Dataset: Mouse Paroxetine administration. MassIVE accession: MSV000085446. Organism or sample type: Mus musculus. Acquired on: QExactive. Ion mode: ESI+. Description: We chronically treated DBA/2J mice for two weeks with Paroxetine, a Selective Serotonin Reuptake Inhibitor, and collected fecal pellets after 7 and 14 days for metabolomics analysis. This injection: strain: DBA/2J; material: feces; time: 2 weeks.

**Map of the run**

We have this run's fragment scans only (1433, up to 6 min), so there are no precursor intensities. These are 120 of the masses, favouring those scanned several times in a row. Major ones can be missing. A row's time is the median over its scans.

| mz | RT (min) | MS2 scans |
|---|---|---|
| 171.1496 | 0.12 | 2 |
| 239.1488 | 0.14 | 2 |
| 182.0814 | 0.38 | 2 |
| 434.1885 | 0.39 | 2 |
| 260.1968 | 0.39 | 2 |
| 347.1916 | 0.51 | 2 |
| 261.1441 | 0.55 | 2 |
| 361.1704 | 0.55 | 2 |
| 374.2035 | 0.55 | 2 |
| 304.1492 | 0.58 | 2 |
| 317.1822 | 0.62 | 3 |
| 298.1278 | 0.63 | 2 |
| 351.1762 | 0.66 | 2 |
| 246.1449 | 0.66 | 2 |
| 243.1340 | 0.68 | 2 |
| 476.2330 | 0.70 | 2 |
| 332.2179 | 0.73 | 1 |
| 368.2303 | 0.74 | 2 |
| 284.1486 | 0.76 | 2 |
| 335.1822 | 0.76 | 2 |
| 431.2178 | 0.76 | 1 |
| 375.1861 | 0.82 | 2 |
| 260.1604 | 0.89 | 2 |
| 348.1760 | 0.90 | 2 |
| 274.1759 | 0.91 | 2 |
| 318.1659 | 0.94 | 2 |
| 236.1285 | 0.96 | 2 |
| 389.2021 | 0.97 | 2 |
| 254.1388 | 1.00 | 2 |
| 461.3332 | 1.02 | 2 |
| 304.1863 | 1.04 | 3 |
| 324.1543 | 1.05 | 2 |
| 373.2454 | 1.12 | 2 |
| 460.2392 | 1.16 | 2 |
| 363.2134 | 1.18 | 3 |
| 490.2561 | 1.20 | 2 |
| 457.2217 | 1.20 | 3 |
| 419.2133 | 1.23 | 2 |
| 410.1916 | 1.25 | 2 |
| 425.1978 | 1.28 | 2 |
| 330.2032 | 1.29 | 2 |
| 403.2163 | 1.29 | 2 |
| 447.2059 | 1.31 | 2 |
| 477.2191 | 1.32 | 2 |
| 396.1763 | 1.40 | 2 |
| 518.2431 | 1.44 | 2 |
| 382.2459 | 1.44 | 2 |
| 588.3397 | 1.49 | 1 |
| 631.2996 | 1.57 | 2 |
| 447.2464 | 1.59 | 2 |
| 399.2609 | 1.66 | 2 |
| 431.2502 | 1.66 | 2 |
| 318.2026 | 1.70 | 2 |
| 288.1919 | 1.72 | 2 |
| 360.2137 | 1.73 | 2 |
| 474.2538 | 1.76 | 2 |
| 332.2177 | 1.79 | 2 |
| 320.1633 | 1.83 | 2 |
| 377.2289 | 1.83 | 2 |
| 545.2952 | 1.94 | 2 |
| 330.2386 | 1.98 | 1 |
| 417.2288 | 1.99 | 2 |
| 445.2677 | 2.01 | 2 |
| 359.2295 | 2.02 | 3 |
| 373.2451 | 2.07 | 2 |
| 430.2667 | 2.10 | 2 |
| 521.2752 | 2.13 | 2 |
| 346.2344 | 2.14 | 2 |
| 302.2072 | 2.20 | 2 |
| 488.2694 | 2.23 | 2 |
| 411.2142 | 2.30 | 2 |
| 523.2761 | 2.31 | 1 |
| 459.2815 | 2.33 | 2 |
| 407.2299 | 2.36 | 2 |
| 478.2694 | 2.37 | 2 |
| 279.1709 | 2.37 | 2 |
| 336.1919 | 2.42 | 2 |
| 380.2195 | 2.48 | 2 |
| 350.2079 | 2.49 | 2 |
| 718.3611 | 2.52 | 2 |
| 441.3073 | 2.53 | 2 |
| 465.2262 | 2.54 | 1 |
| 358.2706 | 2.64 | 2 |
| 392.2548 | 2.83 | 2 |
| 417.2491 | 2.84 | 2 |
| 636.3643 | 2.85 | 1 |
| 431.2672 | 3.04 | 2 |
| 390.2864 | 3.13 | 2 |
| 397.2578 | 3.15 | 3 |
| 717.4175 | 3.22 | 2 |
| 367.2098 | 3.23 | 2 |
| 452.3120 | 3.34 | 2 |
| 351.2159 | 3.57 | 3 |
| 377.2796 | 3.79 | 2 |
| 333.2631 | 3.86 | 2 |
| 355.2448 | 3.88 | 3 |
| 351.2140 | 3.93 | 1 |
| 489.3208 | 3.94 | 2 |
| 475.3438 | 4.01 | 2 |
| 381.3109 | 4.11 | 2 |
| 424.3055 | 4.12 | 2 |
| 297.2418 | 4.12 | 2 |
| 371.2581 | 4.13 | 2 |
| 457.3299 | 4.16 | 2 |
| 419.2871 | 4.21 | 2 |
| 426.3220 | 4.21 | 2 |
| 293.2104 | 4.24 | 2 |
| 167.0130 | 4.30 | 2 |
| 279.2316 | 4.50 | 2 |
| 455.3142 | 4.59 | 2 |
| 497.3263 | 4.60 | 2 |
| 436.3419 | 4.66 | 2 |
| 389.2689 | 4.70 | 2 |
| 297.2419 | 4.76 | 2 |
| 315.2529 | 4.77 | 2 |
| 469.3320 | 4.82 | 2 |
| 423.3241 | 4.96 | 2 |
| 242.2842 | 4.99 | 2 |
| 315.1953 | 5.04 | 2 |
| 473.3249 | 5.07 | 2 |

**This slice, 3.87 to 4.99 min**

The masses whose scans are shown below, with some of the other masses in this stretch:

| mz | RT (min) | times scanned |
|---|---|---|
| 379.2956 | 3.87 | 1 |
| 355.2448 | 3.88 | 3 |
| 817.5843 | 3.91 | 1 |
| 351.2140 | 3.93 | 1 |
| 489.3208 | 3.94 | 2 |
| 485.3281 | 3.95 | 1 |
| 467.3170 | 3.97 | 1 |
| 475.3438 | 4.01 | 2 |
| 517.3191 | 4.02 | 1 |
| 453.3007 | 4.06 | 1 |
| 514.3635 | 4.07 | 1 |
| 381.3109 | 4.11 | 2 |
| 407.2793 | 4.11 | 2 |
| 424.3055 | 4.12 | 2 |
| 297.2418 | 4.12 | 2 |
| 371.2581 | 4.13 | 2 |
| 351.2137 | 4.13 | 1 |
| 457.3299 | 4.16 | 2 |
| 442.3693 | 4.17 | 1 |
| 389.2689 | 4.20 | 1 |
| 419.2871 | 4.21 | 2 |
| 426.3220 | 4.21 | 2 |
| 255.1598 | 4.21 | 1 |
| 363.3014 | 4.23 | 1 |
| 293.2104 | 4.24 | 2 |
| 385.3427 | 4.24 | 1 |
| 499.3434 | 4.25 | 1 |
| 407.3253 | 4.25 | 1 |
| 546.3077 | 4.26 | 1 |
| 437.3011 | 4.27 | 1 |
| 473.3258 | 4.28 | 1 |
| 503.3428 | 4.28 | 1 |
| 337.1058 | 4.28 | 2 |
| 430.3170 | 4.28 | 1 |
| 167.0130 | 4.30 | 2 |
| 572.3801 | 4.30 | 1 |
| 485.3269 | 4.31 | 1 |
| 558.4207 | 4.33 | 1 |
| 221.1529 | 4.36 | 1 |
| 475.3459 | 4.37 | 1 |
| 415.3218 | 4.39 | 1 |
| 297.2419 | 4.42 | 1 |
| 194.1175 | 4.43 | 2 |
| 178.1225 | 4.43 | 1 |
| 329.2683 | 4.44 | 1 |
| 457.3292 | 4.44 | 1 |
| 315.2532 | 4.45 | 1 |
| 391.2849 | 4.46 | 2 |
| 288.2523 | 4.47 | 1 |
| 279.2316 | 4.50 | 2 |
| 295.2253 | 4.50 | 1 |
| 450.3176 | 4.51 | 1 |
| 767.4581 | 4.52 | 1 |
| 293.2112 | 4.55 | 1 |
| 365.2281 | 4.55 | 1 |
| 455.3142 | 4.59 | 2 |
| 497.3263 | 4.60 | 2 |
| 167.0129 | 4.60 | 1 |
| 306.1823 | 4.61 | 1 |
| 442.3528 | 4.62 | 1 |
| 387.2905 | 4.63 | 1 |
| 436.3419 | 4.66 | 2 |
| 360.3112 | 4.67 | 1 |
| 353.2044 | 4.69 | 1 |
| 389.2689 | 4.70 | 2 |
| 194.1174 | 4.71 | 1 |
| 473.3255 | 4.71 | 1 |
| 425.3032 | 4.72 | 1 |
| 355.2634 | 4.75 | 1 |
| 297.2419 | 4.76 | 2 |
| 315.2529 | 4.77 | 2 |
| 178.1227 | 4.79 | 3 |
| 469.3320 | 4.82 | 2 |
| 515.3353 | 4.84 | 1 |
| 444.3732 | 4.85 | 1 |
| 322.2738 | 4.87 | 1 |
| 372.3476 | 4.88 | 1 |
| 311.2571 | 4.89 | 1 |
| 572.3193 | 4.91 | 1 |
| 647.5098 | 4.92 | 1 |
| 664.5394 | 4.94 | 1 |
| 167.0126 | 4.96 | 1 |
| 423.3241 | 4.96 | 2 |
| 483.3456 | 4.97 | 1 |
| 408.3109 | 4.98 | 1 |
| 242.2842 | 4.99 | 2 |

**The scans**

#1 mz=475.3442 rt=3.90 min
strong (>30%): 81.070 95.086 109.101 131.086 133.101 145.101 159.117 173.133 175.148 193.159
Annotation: Low-mass fragments fit 173.133 C13H17+, 159.117 C12H15+, 145.101 C11H13+, 133.101 C10H13+, 131.086 C10H11+, 109.101 C8H13+, 95.086 C7H11+, 81.070 C6H9+. No formula scored well. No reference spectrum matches.

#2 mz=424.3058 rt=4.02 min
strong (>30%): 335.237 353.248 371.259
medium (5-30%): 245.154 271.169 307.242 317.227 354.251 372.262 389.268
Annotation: Tentatively 7-Ketodeoxycholic acid, CC(CCC(=O)O)C1CCC2C3C(=O)CC4CC(O)CCC4(C)C3CC(O)C12C (C24H38O5, [M+NH4]+). Confidence 0.65. Class: Steroids and steroid derivatives.
Fragment ions:
307.242: C23H31+
335.237: C24H31O+
353.248: C24H33O2+
371.259: C24H35O3+
389.268: C24H37O4+
Structure candidates for C24H38O5 [M+NH4]+, most likely first:
7-Ketodeoxycholic acid, CC(CCC(=O)O)C1CCC2C3C(=O)CC4CC(O)CCC4(C)C3CC(O)C12C 65%
something else 35%

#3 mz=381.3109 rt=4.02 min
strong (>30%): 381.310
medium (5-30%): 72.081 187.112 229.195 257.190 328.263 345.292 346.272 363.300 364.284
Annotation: C22H41N2O3+; most likely C22H40N2O3 as [M+H]+. No structure assigned. This scan alone may not settle the call. Confidence 0.78.
Fragment ions:
72.081: C4H10N+
187.112: C13H15O+
328.263: C22H34NO+
345.292: C22H37N2O+
363.300: C22H39N2O2+
364.284: C22H38NO3+
381.310: C22H41N2O3+ (precursor)

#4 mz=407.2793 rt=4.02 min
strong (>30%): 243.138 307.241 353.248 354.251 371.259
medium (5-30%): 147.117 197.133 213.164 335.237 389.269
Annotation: Appears at about the same time as scan 2, and together they fit one molecule, C24H38O5, as [M+NH4]+ there and [M+H]+ here. Without that clue: [M+H]+, C24H38O5, CC(CCC(=O)O)C1CCC2C3C(O)CC4CC(O)CCC4(C)C3CC(=O)C12C, 3-alpha-7-beta-12-keto [level 2]. Compound class: Steroids and steroid derivatives.
Fragment ions:
147.117: C11H15+
197.133: C15H17+
213.164: C16H21+
307.241: C23H31+
335.237: C24H31O+
353.248: C24H33O2+
371.259: C24H35O3+
389.269: C24H37O4+

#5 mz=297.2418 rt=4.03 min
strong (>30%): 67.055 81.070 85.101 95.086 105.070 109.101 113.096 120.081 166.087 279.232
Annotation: Neutral losses: H2O to 279.232. Low-mass fragments fit 109.101 C8H13+, 95.086 C7H11+, 85.101 C6H13+, 81.070 C6H9+, 67.055 C5H7+. No formula scored well. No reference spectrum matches.

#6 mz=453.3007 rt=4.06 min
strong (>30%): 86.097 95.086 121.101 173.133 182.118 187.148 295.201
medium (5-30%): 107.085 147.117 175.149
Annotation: Low-mass fragments fit 173.133 C13H17+, 147.117 C11H15+, 121.101 C9H13+, 107.085 C8H11+, 95.086 C7H11+, 86.097 C5H12N+. Possible markers: 86.097 (leucine or isoleucine immonium). No formula scored well. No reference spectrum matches.

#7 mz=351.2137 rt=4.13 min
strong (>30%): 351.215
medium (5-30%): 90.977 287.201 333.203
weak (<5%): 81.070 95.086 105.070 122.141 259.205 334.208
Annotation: Tentative composition C18H32NaO5+. This spectrum alone may not be enough to confirm it. Confidence 0.64.
Fragment ions:
81.070: C6H9+
95.086: C7H11+
105.070: C8H9+
333.203: C18H30NaO4+
351.215: C18H32NaO5+ (precursor)

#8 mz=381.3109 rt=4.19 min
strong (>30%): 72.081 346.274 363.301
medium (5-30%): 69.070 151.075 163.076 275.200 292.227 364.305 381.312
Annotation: C22H41N2O3+; most likely C22H40N2O3 as [M+H]+. No structure assigned. Confidence 0.95.
Fragment ions:
69.070: C5H9+
72.081: C4H10N+
151.075: C9H11O2+
163.076: C10H11O2+
292.227: C18H30NO2+
346.274: C22H36NO2+
363.301: C22H39N2O2+
381.312: C22H41N2O3+ (precursor)

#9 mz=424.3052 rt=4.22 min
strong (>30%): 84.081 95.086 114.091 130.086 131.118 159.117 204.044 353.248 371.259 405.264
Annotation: Elutes with scan 4, and together they fit one molecule, C24H38O5, as [M+H]+ there and [M+NH4]+ here. That would make the ion C24H42NO5+.
Fragment ions:
95.086: C7H11+
159.117: C12H15+
353.248: C24H33O2+
371.259: C24H35O3+

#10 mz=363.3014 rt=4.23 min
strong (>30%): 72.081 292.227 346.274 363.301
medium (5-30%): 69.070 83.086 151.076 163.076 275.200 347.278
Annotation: The ion is C22H39N2O2+. Confidence 0.95.
Fragment ions:
69.070: C5H9+
72.081: C4H10N+
83.086: C6H11+
151.076: C9H11O2+
163.076: C10H11O2+
275.200: C18H27O2+
292.227: C18H30NO2+
346.274: C22H36NO2+
363.301: C22H39N2O2+ (precursor)

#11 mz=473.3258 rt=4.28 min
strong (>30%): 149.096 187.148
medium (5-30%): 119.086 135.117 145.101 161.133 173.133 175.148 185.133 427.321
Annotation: Level 3: related to the [M+H]+ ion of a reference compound, C=C(C)C1CCC2(C(=O)O)CCC3(C)C(CCC4C5(C)CCC(=O)C(C)(C)C5C(O)CC43C)C12, with +O -CH2 (+1.9793 Da). 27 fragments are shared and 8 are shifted. That gives C29H44O5 ([M+H]+). The formula is firmer than the structure.
Fragment ions:
119.086: C9H11+
135.117: C10H15+
145.101: C11H13+
149.096: C10H13O+
161.133: C12H17+
173.133: C13H17+
175.148: C13H19+
185.133: C14H17+
187.148: C14H19+

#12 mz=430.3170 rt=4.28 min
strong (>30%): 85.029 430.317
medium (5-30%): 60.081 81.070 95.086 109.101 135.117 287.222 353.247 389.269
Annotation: [M+H]+ of CAR 16:1;O2, C23H43NO6 (rule-based lipid annotation).
Fragment ions:
60.081: C3H10N+
81.070: C6H9+
85.029: C4H5O2+
95.086: C7H11+
109.101: C8H13+
135.117: C10H15+
287.222: C16H31O4+
430.317: C23H44NO6+ (precursor)

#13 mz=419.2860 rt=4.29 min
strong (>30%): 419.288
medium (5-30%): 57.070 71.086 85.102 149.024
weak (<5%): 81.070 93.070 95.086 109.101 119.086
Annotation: Tentative composition C22H40N2NaO4+. Another ion of the same compound would help confirm this. Confidence 0.61.
Fragment ions:
57.070: C4H9+
71.086: C5H11+
81.070: C6H9+
85.102: C6H13+
93.070: C7H9+
95.086: C7H11+
109.101: C8H13+
119.086: C9H11+
149.024: C8H5O3+
419.288: C22H40N2NaO4+ (precursor)

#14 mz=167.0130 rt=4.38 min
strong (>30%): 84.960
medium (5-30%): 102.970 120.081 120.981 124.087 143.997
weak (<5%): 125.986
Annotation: Likely calcium adduct ion: CaC5H7N2O2+. Confidence 0.86.

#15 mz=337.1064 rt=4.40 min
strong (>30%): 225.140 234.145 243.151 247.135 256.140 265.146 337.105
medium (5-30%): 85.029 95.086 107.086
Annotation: Tentative composition C18H18NaO5+. This scan alone may not settle the call. Some main peaks are unassigned, so the spectrum may be mixed.

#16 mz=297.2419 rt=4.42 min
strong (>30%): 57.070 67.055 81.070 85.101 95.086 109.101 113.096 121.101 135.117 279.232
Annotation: The ion is C18H33O3+. Confidence 1.00.
Fragment ions:
57.070: C4H9+
67.055: C5H7+
81.070: C6H9+
85.101: C6H13+
95.086: C7H11+
109.101: C8H13+
113.096: C7H13O+
121.101: C9H13+
135.117: C10H15+
279.232: C18H31O2+

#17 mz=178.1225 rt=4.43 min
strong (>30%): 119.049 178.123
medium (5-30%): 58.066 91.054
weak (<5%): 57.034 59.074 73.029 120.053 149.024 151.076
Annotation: The ion is C11H16NO+. Confidence 1.00. Class: Benzene and substituted derivatives.
Fragment ions:
57.034: C3H5O+
58.066: C3H8N+
91.054: C7H7+
119.049: C8H7O+
178.123: C11H16NO+ (precursor)
Structure candidates for C11H16NO [M]+, most likely first:
(3-formylphenyl)methyl-trimethylazanium, C[N+](C)(C)Cc1cccc(C=O)c1 34%
(2-formylphenyl)methyl-trimethylazanium, C[N+](C)(C)Cc1ccccc1C=O 27%
trimethyl(phenacyl)azanium, C[N+](C)(C)CC(=O)c1ccccc1 16%
(4-formylphenyl)methyl-trimethylazanium, C[N+](C)(C)Cc1ccc(C=O)cc1 4%
something else 19%

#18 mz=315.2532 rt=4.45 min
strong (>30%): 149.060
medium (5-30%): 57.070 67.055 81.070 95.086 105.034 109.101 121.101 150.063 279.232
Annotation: Tentative: FA 18:1;O2 (C18H34O4, [M+H]+).
Fragment ions:
57.070: C4H9+
67.055: C5H7+
81.070: C6H9+
95.086: C7H11+
105.034: C7H5O+
109.101: C8H13+
121.101: C9H13+
279.232: C18H31O2+

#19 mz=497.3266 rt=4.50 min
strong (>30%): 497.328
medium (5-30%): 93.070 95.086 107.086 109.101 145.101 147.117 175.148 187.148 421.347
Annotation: Tentative composition C31H45O5+. Confidence 0.53.
Fragment ions:
93.070: C7H9+
95.086: C7H11+
107.086: C8H11+
109.101: C8H13+
145.101: C11H13+
147.117: C11H15+
175.148: C13H19+
187.148: C14H19+
497.328: C31H45O5+ (precursor)

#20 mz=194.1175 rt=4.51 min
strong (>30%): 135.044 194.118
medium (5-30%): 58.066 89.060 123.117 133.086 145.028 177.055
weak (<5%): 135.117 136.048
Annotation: The ion is C11H16NO2+. Confidence 1.00.
Fragment ions:
58.066: C3H8N+
123.117: C9H15+
135.044: C8H7O2+
135.117: C10H15+
194.118: C11H16NO2+ (precursor)
Structure candidates for C11H16NO2 [M]+, most likely first:
(4-carboxyphenyl)methyl-trimethylazanium, C[N+](C)(C)Cc1ccc(C(=O)O)cc1 15%
something else 85%

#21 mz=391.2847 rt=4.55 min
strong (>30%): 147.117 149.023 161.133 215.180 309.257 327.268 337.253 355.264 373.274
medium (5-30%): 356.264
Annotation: Neutral formula C24H38O4 ([M+H]+); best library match 12-Ketolithocholic acid, SMILES CC(CCC(=O)O)C1CCC2C3CCC4CC(O)CCC4(C)C3CC(=O)C12C. Compound class: Lipids and lipid-like molecules > Steroids and steroid derivatives.
Fragment ions:
147.117: C11H15+
161.133: C12H17+
215.180: C16H23+
309.257: C23H33+
327.268: C23H35O+
337.253: C24H33O+
355.264: C24H35O2+
373.274: C24H37O3+

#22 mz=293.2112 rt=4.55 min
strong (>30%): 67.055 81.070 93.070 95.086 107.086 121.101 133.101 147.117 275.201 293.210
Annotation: The ion is C18H29O3+. Confidence 1.00. Class: Fatty Acyls.
Fragment ions:
67.055: C5H7+
81.070: C6H9+
93.070: C7H9+
95.086: C7H11+
107.086: C8H11+
121.101: C9H13+
133.101: C10H13+
147.117: C11H15+
275.201: C18H27O2+
293.210: C18H29O3+ (precursor)

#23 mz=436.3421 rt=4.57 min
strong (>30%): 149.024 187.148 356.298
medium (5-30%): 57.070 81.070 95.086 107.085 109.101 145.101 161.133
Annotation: C26H46NO4+; most likely C26H45NO4 as [M+H]+. No structure assigned. Confidence 0.82.
Fragment ions:
57.070: C4H9+
81.070: C6H9+
95.086: C7H11+
107.085: C8H11+
109.101: C8H13+
145.101: C11H13+
149.024: C8H5O3+
161.133: C12H17+
187.148: C14H19+

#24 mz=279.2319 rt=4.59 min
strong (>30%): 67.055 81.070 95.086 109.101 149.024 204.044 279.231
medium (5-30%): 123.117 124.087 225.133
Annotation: Elutes with scan 18, and the two masses fit one molecule, C18H34O4, as [M+H]+ there and [M+H-2H2O]+ here. So this ion is probably C18H31O2+.
Fragment ions:
67.055: C5H7+
81.070: C6H9+
95.086: C7H11+
109.101: C8H13+
123.117: C9H15+
279.231: C18H31O2+ (precursor)

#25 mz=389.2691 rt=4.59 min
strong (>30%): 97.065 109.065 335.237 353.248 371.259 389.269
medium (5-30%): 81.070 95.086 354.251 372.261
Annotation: The ion is C24H37O4+. Confidence 1.00. Class: Steroids and steroid derivatives.
Fragment ions:
81.070: C6H9+
95.086: C7H11+
97.065: C6H9O+
109.065: C7H9O+
335.237: C24H31O+
353.248: C24H33O2+
371.259: C24H35O3+
389.269: C24H37O4+ (precursor)

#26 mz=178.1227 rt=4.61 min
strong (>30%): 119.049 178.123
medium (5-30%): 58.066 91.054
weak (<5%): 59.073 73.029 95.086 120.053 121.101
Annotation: The ion is C11H16NO+. Confidence 1.00.
Fragment ions:
58.066: C3H8N+
91.054: C7H7+
119.049: C8H7O+
178.123: C11H16NO+ (precursor)
Structure candidates for C11H16NO [M]+, most likely first:
(3-formylphenyl)methyl-trimethylazanium, C[N+](C)(C)Cc1cccc(C=O)c1 34%
(2-formylphenyl)methyl-trimethylazanium, C[N+](C)(C)Cc1ccccc1C=O 27%
trimethyl(phenacyl)azanium, C[N+](C)(C)CC(=O)c1ccccc1 16%
(4-formylphenyl)methyl-trimethylazanium, C[N+](C)(C)Cc1ccc(C=O)cc1 4%
something else 19%

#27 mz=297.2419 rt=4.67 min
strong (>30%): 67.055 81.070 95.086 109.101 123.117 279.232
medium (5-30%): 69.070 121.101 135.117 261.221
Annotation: The ion is C18H33O3+. Confidence 1.00.
Fragment ions:
67.055: C5H7+
69.070: C5H9+
81.070: C6H9+
95.086: C7H11+
109.101: C8H13+
121.101: C9H13+
123.117: C9H15+
135.117: C10H15+
261.221: C18H29O+
279.232: C18H31O2+

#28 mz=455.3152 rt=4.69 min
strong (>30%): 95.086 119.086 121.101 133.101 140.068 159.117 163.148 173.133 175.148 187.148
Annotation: The ion is C29H43O4+. Confidence 1.00.
Fragment ions:
95.086: C7H11+
119.086: C9H11+
121.101: C9H13+
133.101: C10H13+
159.117: C12H15+
163.148: C12H19+
173.133: C13H17+
175.148: C13H19+
187.148: C14H19+

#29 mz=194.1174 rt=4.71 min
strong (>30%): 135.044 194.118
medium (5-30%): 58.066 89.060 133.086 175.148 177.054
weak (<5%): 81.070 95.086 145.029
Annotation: The ion is C11H16NO2+. Confidence 1.00.
Fragment ions:
58.066: C3H8N+
81.070: C6H9+
95.086: C7H11+
135.044: C8H7O2+
194.118: C11H16NO2+ (precursor)
Structure candidates for C11H16NO2 [M]+, most likely first:
(4-carboxyphenyl)methyl-trimethylazanium, C[N+](C)(C)Cc1ccc(C(=O)O)cc1 15%
something else 85%

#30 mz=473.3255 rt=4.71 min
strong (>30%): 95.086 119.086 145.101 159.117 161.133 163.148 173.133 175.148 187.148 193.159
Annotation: C29H45O5+; most likely C29H44O5 as [M+H]+. No structure assigned. Confidence 0.91.
Fragment ions:
95.086: C7H11+
119.086: C9H11+
145.101: C11H13+
159.117: C12H15+
161.133: C12H17+
163.148: C12H19+
173.133: C13H17+
175.148: C13H19+
187.148: C14H19+
193.159: C13H21O+

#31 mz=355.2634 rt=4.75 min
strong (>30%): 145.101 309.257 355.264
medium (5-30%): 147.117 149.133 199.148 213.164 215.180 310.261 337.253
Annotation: The ion is C24H35O2+. Confidence 1.00. Class: Steroids and steroid derivatives. May be an in-source fragment.
Fragment ions:
145.101: C11H13+
147.117: C11H15+
149.133: C11H17+
199.148: C15H19+
213.164: C16H21+
215.180: C16H23+
309.257: C23H33+
337.253: C24H33O+
355.264: C24H35O2+ (precursor)

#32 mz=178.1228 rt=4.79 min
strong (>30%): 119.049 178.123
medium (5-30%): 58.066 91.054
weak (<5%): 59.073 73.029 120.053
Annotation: The ion is C11H16NO+. Confidence 1.00. Class: Benzene and substituted derivatives.
Fragment ions:
58.066: C3H8N+
91.054: C7H7+
119.049: C8H7O+
178.123: C11H16NO+ (precursor)
Structure candidates for C11H16NO [M]+, most likely first:
(3-formylphenyl)methyl-trimethylazanium, C[N+](C)(C)Cc1cccc(C=O)c1 34%
(2-formylphenyl)methyl-trimethylazanium, C[N+](C)(C)Cc1ccccc1C=O 27%
trimethyl(phenacyl)azanium, C[N+](C)(C)CC(=O)c1ccccc1 16%
(4-formylphenyl)methyl-trimethylazanium, C[N+](C)(C)Cc1ccc(C=O)cc1 4%
something else 19%

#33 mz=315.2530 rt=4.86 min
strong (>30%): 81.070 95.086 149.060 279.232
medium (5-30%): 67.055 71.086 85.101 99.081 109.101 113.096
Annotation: C18H35O4+; most likely C18H34O4 as [M+H]+. No structure assigned. Confidence 0.75. Class: Fatty Acyls.
Fragment ions:
67.055: C5H7+
71.086: C5H11+
81.070: C6H9+
85.101: C6H13+
95.086: C7H11+
99.081: C6H11O+
109.101: C8H13+
113.096: C7H13O+
279.232: C18H31O2+

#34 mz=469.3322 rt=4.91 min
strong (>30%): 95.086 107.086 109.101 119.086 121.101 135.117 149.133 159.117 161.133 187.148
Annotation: The ion is C30H45O4+. Confidence 1.00. Class: Prenol lipids.
Fragment ions:
95.086: C7H11+
107.086: C8H11+
109.101: C8H13+
119.086: C9H11+
121.101: C9H13+
135.117: C10H15+
149.133: C11H17+
159.117: C12H15+
161.133: C12H17+
187.148: C14H19+

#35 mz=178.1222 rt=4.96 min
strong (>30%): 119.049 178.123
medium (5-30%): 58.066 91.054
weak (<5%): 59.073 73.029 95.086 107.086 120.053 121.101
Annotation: The ion is C11H16NO+. Confidence 1.00.
Fragment ions:
58.066: C3H8N+
91.054: C7H7+
95.086: C7H11+
119.049: C8H7O+
121.101: C9H13+
178.123: C11H16NO+ (precursor)
Structure candidates for C11H16NO [M]+, most likely first:
(3-formylphenyl)methyl-trimethylazanium, C[N+](C)(C)Cc1cccc(C=O)c1 34%
(2-formylphenyl)methyl-trimethylazanium, C[N+](C)(C)Cc1ccccc1C=O 27%
trimethyl(phenacyl)azanium, C[N+](C)(C)CC(=O)c1ccccc1 16%
(4-formylphenyl)methyl-trimethylazanium, C[N+](C)(C)Cc1ccc(C=O)cc1 4%
something else 19%

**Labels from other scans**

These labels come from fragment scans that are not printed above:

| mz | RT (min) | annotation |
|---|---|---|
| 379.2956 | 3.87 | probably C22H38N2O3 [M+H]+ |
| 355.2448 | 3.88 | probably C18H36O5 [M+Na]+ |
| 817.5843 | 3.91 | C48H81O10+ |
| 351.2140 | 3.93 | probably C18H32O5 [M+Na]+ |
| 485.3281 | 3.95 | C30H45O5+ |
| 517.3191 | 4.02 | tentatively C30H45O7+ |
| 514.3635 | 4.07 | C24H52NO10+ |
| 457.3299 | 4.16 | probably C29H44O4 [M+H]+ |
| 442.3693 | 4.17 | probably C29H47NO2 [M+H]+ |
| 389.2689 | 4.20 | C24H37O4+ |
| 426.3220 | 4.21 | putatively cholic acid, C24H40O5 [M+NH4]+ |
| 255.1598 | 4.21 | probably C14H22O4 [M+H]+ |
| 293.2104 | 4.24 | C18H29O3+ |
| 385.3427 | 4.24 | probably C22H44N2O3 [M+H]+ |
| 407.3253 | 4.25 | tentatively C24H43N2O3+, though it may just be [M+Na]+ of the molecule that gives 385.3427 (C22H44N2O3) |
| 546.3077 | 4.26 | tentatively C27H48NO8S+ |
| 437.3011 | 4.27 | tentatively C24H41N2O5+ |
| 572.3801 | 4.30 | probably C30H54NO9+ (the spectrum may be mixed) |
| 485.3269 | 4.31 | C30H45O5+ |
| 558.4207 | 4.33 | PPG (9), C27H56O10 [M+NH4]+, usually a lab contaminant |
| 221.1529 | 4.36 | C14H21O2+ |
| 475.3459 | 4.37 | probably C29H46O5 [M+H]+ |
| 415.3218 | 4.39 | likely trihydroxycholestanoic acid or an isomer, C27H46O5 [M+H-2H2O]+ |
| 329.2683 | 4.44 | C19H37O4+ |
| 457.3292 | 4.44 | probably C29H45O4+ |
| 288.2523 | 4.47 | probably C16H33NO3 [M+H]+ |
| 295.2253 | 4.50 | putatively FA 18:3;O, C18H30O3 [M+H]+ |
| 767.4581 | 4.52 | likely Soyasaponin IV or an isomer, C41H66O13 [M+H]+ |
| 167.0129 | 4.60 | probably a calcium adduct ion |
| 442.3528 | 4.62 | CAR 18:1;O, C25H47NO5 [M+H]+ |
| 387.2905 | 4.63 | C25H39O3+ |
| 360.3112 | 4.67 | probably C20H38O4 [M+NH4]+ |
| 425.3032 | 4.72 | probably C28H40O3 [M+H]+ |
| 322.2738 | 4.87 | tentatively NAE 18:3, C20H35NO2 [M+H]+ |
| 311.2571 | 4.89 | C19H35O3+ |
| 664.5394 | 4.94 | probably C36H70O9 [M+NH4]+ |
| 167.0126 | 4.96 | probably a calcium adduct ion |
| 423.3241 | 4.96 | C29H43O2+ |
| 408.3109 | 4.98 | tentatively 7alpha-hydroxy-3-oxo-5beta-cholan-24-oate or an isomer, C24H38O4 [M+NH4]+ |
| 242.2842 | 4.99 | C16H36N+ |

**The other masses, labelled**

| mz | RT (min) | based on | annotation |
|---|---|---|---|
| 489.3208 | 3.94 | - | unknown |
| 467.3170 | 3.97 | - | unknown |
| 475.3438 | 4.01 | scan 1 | unknown |
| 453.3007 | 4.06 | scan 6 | unknown |
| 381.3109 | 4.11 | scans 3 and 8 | probably C22H40N2O3 [M+H]+ |
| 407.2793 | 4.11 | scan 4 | putatively 3-alpha-7-beta-12-keto, C24H38O5 [M+H]+ |
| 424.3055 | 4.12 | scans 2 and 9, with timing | tentatively 7-Ketodeoxycholic acid, C24H38O5 [M+NH4]+, though it may just be [M+NH4]+ of the molecule that gives 407.2793 (putatively 3-alpha-7-beta-12-keto) |
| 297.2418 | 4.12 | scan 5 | unknown |
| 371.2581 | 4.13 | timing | probably [M+H-2H2O]+ of the molecule that gives 407.2793 (putatively 3-alpha-7-beta-12-keto) |
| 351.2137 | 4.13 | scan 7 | tentatively C18H32NaO5+ |
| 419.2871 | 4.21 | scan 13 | tentatively C22H40N2NaO4+ |
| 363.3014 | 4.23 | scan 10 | C22H39N2O2+ |
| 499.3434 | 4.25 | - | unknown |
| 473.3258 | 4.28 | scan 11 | probably C29H44O5 [M+H]+ |
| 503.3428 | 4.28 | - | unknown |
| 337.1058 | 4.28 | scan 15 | tentatively C18H18NaO5+ (the spectrum may be mixed) |
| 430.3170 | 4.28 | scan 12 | CAR 16:1;O2, C23H43NO6 [M+H]+ |
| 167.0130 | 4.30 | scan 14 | probably a calcium adduct ion |
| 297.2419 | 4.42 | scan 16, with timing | probably [M+H-H2O]+ of the molecule that gives 315.2532 (tentatively FA 18:1;O2 or an isomer) |
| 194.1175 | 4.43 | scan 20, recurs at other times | C11H16NO2+ (perhaps background, or a peak's tail) |
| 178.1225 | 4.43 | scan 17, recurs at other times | C11H16NO+ (perhaps background, or a peak's tail) |
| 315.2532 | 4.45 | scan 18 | tentatively FA 18:1;O2 or an isomer, C18H34O4 [M+H]+ |
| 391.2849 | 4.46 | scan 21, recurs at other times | putatively 12-Ketolithocholic acid, C24H38O4 [M+H]+ (perhaps background, or a peak's tail) |
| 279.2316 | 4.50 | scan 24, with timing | probably [M+H-2H2O]+ of the molecule that gives 315.2532 (tentatively FA 18:1;O2 or an isomer) |
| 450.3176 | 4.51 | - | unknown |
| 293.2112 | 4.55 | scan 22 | C18H29O3+ |
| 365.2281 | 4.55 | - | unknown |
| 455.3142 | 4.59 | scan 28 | C29H43O4+ |
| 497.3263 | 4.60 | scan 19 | tentatively C31H45O5+ |
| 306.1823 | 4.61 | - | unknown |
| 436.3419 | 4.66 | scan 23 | probably C26H45NO4 [M+H]+ |
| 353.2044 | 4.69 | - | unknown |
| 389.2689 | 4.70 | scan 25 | C24H37O4+ |
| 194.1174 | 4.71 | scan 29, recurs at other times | C11H16NO2+ (perhaps background, or a peak's tail) |
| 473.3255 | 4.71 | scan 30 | probably C29H44O5 [M+H]+ |
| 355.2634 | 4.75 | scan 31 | C24H35O2+ |
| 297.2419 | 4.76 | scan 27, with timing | probably [M+H-H2O]+ of the molecule that gives 315.2529 (C18H34O4) |
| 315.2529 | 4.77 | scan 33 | probably C18H34O4 [M+H]+ |
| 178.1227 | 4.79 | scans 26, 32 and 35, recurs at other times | C11H16NO+ (perhaps background, or a peak's tail) |
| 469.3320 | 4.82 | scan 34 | C30H45O4+ |
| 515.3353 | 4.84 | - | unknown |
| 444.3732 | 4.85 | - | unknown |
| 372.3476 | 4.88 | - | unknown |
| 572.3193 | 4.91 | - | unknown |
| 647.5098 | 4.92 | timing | probably [M+H]+ of the molecule that gives 664.5394 (C36H70O9) |
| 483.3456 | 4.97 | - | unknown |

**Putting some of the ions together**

- At 4.11 min, 2 masses probably come from one molecule, putatively 3-alpha-7-beta-12-keto (C24H38O5): 407.2793 [M+H]+ and 371.2581 [M+H-2H2O]+.
- At 4.45 min, 3 masses probably come from one molecule, tentatively FA 18:1;O2 or an isomer (C18H34O4): 315.2532 [M+H]+, 297.2419 [M+H-H2O]+ and 279.2316 [M+H-2H2O]+.
- At 4.77 min, 2 masses probably come from one molecule, C18H34O4: 315.2529 [M+H]+ and 297.2419 [M+H-H2O]+.
- At 4.94 min, 2 masses probably come from one molecule, C36H70O9: 664.5394 [M+NH4]+ and 647.5098 [M+H]+.